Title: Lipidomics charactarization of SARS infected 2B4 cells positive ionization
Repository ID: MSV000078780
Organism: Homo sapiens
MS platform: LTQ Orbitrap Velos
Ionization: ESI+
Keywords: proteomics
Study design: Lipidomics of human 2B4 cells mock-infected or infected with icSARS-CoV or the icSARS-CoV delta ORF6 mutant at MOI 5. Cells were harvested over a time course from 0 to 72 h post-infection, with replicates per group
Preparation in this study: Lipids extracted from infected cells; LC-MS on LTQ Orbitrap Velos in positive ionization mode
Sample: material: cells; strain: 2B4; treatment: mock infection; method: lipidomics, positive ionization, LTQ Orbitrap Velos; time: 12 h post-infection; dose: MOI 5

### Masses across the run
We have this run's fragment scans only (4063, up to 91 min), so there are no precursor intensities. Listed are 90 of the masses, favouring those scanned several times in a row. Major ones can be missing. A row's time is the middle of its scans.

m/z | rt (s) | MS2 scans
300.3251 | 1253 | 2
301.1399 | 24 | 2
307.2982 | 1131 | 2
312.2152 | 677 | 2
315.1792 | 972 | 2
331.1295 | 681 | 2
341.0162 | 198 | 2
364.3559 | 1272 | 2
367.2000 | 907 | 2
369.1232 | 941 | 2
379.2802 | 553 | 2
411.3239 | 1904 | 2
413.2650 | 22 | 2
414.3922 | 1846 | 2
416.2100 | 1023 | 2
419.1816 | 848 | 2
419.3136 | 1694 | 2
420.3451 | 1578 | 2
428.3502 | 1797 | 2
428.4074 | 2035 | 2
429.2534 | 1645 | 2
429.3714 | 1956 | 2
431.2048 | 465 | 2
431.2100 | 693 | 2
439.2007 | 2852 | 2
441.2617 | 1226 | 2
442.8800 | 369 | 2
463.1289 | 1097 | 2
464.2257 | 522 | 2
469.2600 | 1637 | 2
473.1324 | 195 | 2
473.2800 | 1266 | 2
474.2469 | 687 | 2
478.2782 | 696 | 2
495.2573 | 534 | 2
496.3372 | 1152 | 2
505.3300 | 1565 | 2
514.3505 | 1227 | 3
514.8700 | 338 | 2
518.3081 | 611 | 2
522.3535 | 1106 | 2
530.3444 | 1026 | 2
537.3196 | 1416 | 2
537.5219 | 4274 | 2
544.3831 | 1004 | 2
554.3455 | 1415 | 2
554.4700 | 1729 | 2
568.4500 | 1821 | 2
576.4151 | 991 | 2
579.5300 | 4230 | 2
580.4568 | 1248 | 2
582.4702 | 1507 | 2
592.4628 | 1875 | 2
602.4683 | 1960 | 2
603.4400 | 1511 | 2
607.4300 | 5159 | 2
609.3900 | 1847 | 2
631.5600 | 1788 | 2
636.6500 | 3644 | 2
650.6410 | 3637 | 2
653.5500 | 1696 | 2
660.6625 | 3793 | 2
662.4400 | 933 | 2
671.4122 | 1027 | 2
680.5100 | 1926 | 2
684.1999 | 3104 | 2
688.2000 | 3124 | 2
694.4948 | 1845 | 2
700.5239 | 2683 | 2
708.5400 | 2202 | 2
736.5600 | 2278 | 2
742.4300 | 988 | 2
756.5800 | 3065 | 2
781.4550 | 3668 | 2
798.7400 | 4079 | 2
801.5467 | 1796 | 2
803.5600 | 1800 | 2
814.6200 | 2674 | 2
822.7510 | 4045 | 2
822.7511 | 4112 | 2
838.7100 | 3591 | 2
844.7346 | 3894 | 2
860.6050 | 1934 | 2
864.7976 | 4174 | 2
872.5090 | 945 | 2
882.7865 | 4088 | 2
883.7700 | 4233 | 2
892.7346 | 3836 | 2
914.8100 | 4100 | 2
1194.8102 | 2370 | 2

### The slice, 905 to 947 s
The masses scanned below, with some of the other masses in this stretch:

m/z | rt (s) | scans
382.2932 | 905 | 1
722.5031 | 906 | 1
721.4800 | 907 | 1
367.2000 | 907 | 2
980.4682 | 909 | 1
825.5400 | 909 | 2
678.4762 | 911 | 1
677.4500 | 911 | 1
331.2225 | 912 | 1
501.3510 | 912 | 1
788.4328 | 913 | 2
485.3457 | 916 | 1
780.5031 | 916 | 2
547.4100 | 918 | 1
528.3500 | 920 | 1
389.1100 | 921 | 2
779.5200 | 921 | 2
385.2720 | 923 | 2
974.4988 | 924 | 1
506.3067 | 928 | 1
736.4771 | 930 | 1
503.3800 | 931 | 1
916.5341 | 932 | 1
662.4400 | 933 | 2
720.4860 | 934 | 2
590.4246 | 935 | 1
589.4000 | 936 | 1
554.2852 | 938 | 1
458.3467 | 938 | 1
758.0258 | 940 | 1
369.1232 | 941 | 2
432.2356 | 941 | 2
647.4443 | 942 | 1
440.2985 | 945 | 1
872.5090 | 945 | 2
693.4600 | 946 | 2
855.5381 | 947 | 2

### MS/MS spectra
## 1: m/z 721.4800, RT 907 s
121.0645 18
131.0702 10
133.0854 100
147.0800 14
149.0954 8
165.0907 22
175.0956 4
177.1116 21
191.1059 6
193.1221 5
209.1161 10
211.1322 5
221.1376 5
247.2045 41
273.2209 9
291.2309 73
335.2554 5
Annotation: Ion C36H69N2O12+, likely [M+NH4]+ of C36H65NO12; structure open. (p = 0.76).
Annotated peaks:
- 291.2309 C19H31O2+
- 273.2209 C19H29O+
- 247.2045 C17H27O+
- 221.1376 C10H21O5+
- 211.1322 C12H19O3+
- 209.1161 C12H17O3+
- 193.1221 C12H17O2+
- 191.1059 C12H15O2+
- 177.1116 C8H17O4+
- 175.0956 C8H15O4+
- 165.0907 C10H13O2+
- 149.0954 C10H13O+
- 147.0800 C10H11O+
- 133.0854 C6H13O3+
- 131.0702 C6H11O3+
- 121.0645 C8H9O+

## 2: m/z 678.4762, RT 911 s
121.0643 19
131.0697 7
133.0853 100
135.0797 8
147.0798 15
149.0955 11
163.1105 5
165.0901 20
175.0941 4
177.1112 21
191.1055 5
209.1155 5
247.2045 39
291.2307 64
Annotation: Tentatively CCCCCCCCCc1ccc(OCCOCCOCCOCCOCCOCCOCCOCCOCCOCCO)cc1 or a related isomer (C35H64O11, [M+NH4]+). (p = 0.52). Class: Phenol ethers.
Annotated peaks:
- 291.2307 C19H31O2+
- 247.2045 C17H27O+
- 209.1155 C12H17O3+
- 191.1055 C12H15O2+
- 177.1112 C8H17O4+
- 165.0901 C10H13O2+
- 163.1105 C11H15O+
- 149.0955 C10H13O+
- 147.0798 C10H11O+
- 135.0797 C9H11O+
- 133.0853 C6H13O3+
- 131.0697 C6H11O3+
- 121.0643 C8H9O+
Structure candidates for C35H64O11 [M+NH4]+, most likely first:
- CCCCCCCCCc1ccc(OCCOCCOCCOCCOCCOCCOCCOCCOCCOCCO)cc1 0.34
- CC(C)CC(C)CC(C)c1ccc(OCCOCCOCCOCCOCCOCCOCCOCCOCCOCCO)cc1 0.06
- CCC(C)CCC(CC)c1ccc(OCCOCCOCCOCCOCCOCCOCCOCCOCCOCCO)cc1 0.06
- CCCCCCC(C)(C)c1ccc(OCCOCCOCCOCCOCCOCCOCCOCCOCCOCCO)cc1 0.04
- CC(C)CCCCCCc1ccc(OCCOCCOCCOCCOCCOCCOCCOCCOCCOCCO)cc1 0.03
- other 0.47

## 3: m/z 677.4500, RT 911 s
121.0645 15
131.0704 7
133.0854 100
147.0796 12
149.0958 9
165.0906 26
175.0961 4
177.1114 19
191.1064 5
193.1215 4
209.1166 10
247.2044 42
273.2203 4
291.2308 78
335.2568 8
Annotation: Fragments with one fitting formula: 149.0958 C10H13O+, 133.0854 C6H13O3+, 131.0704 C6H11O3+, 121.0645 C8H9O+. Tentative formulas, best first: C41H61N2O6+, score 0.15. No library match.

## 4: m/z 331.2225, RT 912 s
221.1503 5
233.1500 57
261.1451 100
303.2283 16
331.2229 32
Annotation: Neutral losses: CO to 303.2283. Tentative formulas, best first: C19H32NaO3+, score 0.43. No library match.

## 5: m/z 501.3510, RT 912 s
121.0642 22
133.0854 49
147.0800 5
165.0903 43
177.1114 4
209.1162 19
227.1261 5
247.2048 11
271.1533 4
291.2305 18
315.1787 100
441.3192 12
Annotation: Fragments with one fitting formula: 133.0854 C6H13O3+, 121.0642 C8H9O+. No confident formula. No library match.

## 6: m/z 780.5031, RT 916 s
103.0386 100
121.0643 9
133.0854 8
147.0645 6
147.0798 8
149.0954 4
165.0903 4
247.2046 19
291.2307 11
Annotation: Fragments with one fitting formula: 133.0854 C6H13O3+, 121.0643 C8H9O+, 103.0386 C4H7O3+. No confident formula. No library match.

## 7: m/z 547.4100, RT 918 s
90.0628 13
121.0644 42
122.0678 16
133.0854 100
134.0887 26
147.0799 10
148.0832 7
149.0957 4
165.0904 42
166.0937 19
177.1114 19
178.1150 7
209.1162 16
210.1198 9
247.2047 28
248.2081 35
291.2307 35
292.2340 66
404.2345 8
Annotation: Fragments with one fitting formula: 133.0854 C6H13O3+, 121.0644 C8H9O+. Tentative formulas, best first: C32H55N2O5+, score 0.10. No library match.

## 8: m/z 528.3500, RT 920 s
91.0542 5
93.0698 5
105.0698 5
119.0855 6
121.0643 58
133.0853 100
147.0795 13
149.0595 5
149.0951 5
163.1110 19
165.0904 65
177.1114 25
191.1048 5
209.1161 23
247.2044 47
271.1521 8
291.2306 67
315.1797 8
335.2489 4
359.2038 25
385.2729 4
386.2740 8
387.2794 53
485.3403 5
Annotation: Tentative formulas, best first: C28H50NO8+, score 0.72. Assuming C28H50NO8+: assigned ions: 385.2729 C25H37O3+, 359.2038 C18H31O7+, 315.1797 C16H27O6+, 291.2306 C19H31O2+, 271.1521 C14H23O5+, 247.2044 C17H27O+, 209.1161 C12H17O3+, 165.0904 C10H13O2+, 163.1110 C11H15O+, 149.0951 C10H13O+, 149.0595 C9H9O2+, 147.0795 C10H11O+, 121.0643 C8H9O+, 119.0855 C9H11+, 105.0698 C8H9+, 93.0698 C7H9+, 91.0542 C7H7+. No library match.

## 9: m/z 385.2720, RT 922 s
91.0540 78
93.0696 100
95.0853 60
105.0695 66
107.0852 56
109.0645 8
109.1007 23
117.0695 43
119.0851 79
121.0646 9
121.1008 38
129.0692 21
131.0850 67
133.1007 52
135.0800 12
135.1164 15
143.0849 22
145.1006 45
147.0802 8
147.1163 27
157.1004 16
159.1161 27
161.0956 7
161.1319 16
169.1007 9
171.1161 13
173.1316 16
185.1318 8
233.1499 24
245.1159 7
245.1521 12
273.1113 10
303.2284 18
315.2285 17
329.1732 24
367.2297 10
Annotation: The ion is C25H37O3+. (p = 1.00).
Annotated peaks:
- 245.1521 C16H21O2+
- 245.1159 C15H17O3+
- 185.1318 C14H17+
- 173.1316 C13H17+
- 171.1161 C13H15+
- 169.1007 C13H13+
- 161.1319 C12H17+
- 161.0956 C11H13O+
- 159.1161 C12H15+
- 157.1004 C12H13+
- 147.1163 C11H15+
- 147.0802 C10H11O+
- 145.1006 C11H13+
- 143.0849 C11H11+
- 135.1164 C10H15+
- 135.0800 C9H11O+
- 133.1007 C10H13+
- 131.0850 C10H11+
- 129.0692 C10H9+
- 121.1008 C9H13+
- 121.0646 C8H9O+
- 119.0851 C9H11+
- 117.0695 C9H9+
- 109.1007 C8H13+
- 109.0645 C7H9O+
- 107.0852 C8H11+
- 105.0695 C8H9+
- 95.0853 C7H11+
- 93.0696 C7H9+
- 91.0540 C7H7+

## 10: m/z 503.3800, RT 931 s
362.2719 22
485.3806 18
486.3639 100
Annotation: Ion formula probably C30H51N2O4+. This scan alone may not settle the call. Much of the strong signal is not assigned to this ion.

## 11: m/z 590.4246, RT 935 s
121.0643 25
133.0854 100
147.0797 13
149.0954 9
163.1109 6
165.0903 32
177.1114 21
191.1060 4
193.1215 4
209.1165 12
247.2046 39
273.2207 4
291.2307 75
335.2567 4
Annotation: Tentatively CCCCCCCCCc1ccc(OCCOCCOCCOCCOCCOCCOCCOCCO)cc1 or a related isomer (C31H56O9, [M+NH4]+). (p = 0.52).
Annotated peaks:
- 291.2307 C19H31O2+
- 273.2207 C19H29O+
- 247.2046 C17H27O+
- 209.1165 C12H17O3+
- 193.1215 C12H17O2+
- 191.1060 C12H15O2+
- 165.0903 C10H13O2+
- 163.1109 C11H15O+
- 149.0954 C10H13O+
- 147.0797 C10H11O+
- 121.0643 C8H9O+
Structure candidates for C31H56O9 [M+NH4]+, most likely first:
- CCCCCCCCCc1ccc(OCCOCCOCCOCCOCCOCCOCCOCCO)cc1 0.26
- CCCCCCC(C)(C)c1ccc(OCCOCCOCCOCCOCCOCCOCCOCCO)cc1 0.06
- CCC(C)CCC(CC)c1ccc(OCCOCCOCCOCCOCCOCCOCCOCCO)cc1 0.04
- CCCCC(CCCC)c1ccc(OCCOCCOCCOCCOCCOCCOCCOCCO)cc1 0.04
- CCCCCC(C)(CC)c1ccc(OCCOCCOCCOCCOCCOCCOCCOCCO)cc1 0.03
- other 0.57

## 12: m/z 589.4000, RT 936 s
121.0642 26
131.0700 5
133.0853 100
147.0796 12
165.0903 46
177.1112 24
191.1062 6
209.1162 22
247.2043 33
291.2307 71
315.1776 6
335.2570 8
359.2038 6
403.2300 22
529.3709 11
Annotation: Fragments with one fitting formula: 133.0853 C6H13O3+, 131.0700 C6H11O3+, 121.0642 C8H9O+. No confident formula. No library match.

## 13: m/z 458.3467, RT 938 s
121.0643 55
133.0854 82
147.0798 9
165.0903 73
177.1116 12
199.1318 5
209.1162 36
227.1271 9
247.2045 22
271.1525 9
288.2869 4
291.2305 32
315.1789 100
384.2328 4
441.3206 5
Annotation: Tentatively CCCCCCC(C)(C)c1ccc(OCCOCCOCCOCCOCCO)cc1 or a related isomer (C25H44O6, [M+NH4]+). (p = 0.52). Class: Benzene and substituted derivatives.
Annotated peaks:
- 441.3206 C25H45O6+ (loss of NH3)
- 315.1789 C16H27O6+
- 271.1525 C14H23O5+
- 247.2045 C17H27O+
- 227.1271 C12H19O4+
- 209.1162 C12H17O3+
- 199.1318 C11H19O3+
- 165.0903 C10H13O2+
- 147.0798 C10H11O+
- 121.0643 C8H9O+
Structure candidates for C25H44O6 [M+NH4]+, most likely first:
- CCCCCCC(C)(C)c1ccc(OCCOCCOCCOCCOCCO)cc1 0.26
- CCCCCCCCCc1ccc(OCCOCCOCCOCCOCCO)cc1 0.11
- CCCCCC(C)(CC)c1ccc(OCCOCCOCCOCCOCCO)cc1 0.04
- CCC(C)CCC(CC)c1ccc(OCCOCCOCCOCCOCCO)cc1 0.04
- other 0.55

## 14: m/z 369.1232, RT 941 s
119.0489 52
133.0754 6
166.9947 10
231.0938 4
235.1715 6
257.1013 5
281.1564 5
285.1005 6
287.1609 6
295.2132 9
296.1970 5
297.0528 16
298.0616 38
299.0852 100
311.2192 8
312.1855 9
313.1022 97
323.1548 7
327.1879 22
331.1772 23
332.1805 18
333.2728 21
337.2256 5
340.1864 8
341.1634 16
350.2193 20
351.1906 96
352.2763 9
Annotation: The ion is C21H22O4P+. This scan alone may not settle the call.

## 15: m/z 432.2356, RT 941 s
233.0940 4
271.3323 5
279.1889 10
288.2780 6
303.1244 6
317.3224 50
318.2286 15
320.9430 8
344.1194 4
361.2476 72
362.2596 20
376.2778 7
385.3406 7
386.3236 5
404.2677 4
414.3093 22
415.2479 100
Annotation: Ion formula probably C24H34NO6+. This scan alone may not settle the call. Much of the strong signal is not assigned to this ion.

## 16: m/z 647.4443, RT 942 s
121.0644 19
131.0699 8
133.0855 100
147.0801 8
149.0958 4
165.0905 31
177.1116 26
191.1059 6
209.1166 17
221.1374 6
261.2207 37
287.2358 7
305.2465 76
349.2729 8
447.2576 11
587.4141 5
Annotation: Fragments with one fitting formula: 133.0855 C6H13O3+, 131.0699 C6H11O3+, 121.0644 C8H9O+. Tentative formulas, best first: C33H63N2O10+, score 0.22. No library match.

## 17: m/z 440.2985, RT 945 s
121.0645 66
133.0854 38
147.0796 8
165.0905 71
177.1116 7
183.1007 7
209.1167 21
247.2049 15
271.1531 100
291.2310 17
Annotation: Tentative formulas, best first: C24H42NO6+, score 0.83. Assuming C24H42NO6+: peaks explained: 291.2310 C19H31O2+, 271.1531 C14H23O5+, 247.2049 C17H27O+, 209.1167 C12H17O3+, 183.1007 C10H15O3+, 165.0905 C10H13O2+, 147.0796 C10H11O+, 121.0645 C8H9O+. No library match.

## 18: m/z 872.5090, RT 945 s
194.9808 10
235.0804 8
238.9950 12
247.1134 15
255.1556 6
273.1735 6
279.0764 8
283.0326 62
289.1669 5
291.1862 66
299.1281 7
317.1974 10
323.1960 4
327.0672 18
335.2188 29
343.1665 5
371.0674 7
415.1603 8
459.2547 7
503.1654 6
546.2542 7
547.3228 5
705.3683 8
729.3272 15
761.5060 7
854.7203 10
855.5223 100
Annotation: Ion formula probably C48H74NO13+. This scan alone may not settle the call. Much of the strong signal is not assigned to this ion.

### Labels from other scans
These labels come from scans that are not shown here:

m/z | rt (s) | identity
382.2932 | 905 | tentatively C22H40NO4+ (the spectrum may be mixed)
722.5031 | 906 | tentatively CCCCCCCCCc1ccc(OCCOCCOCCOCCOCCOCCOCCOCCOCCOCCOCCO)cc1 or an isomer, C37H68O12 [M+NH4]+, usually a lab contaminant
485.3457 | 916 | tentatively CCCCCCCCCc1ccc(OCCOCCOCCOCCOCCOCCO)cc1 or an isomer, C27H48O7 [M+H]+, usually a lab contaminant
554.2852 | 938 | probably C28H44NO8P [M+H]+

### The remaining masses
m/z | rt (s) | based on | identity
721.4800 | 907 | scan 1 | probably C36H65NO12 [M+NH4]+
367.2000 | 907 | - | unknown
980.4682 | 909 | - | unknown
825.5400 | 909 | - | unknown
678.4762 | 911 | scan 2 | tentatively CCCCCCCCCc1ccc(OCCOCCOCCOCCOCCOCCOCCOCCOCCOCCO)cc1 or an isomer, C35H64O11 [M+NH4]+, usually a lab contaminant
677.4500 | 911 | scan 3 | unknown
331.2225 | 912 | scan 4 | unknown
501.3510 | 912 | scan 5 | unknown
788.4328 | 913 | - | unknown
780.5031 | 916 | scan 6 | unknown
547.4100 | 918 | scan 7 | unknown
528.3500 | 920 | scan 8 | unknown
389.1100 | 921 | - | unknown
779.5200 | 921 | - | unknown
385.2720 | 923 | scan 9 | C25H37O3+
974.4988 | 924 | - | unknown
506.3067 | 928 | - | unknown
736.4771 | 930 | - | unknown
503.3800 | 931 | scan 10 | tentatively C30H51N2O4+ (the spectrum may be mixed)
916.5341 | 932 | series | probably a PEG-type polymer or detergent, in a series with steps of C2H4O
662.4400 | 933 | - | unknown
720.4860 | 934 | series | probably a PEG-type polymer or detergent, in a series with steps of C2H4O
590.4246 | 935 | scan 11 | tentatively CCCCCCCCCc1ccc(OCCOCCOCCOCCOCCOCCOCCOCCO)cc1 or an isomer, C31H56O9 [M+NH4]+, usually a lab contaminant
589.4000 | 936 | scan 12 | unknown
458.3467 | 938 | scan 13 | tentatively CCCCCCC(C)(C)c1ccc(OCCOCCOCCOCCOCCO)cc1 or an isomer, C25H44O6 [M+NH4]+, usually a lab contaminant
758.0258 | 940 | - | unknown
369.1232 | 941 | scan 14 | probably C21H22O4P+
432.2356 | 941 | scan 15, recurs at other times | tentatively C24H34NO6+ (the spectrum may be mixed) (perhaps background, or a peak's tail)
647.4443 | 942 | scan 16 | unknown
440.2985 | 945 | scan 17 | unknown
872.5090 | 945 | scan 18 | tentatively C48H74NO13+ (the spectrum may be mixed), in a PEG-type series, so probably a contaminant
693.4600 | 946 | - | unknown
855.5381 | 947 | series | probably a PEG-type polymer or detergent, in a series with steps of C2H4O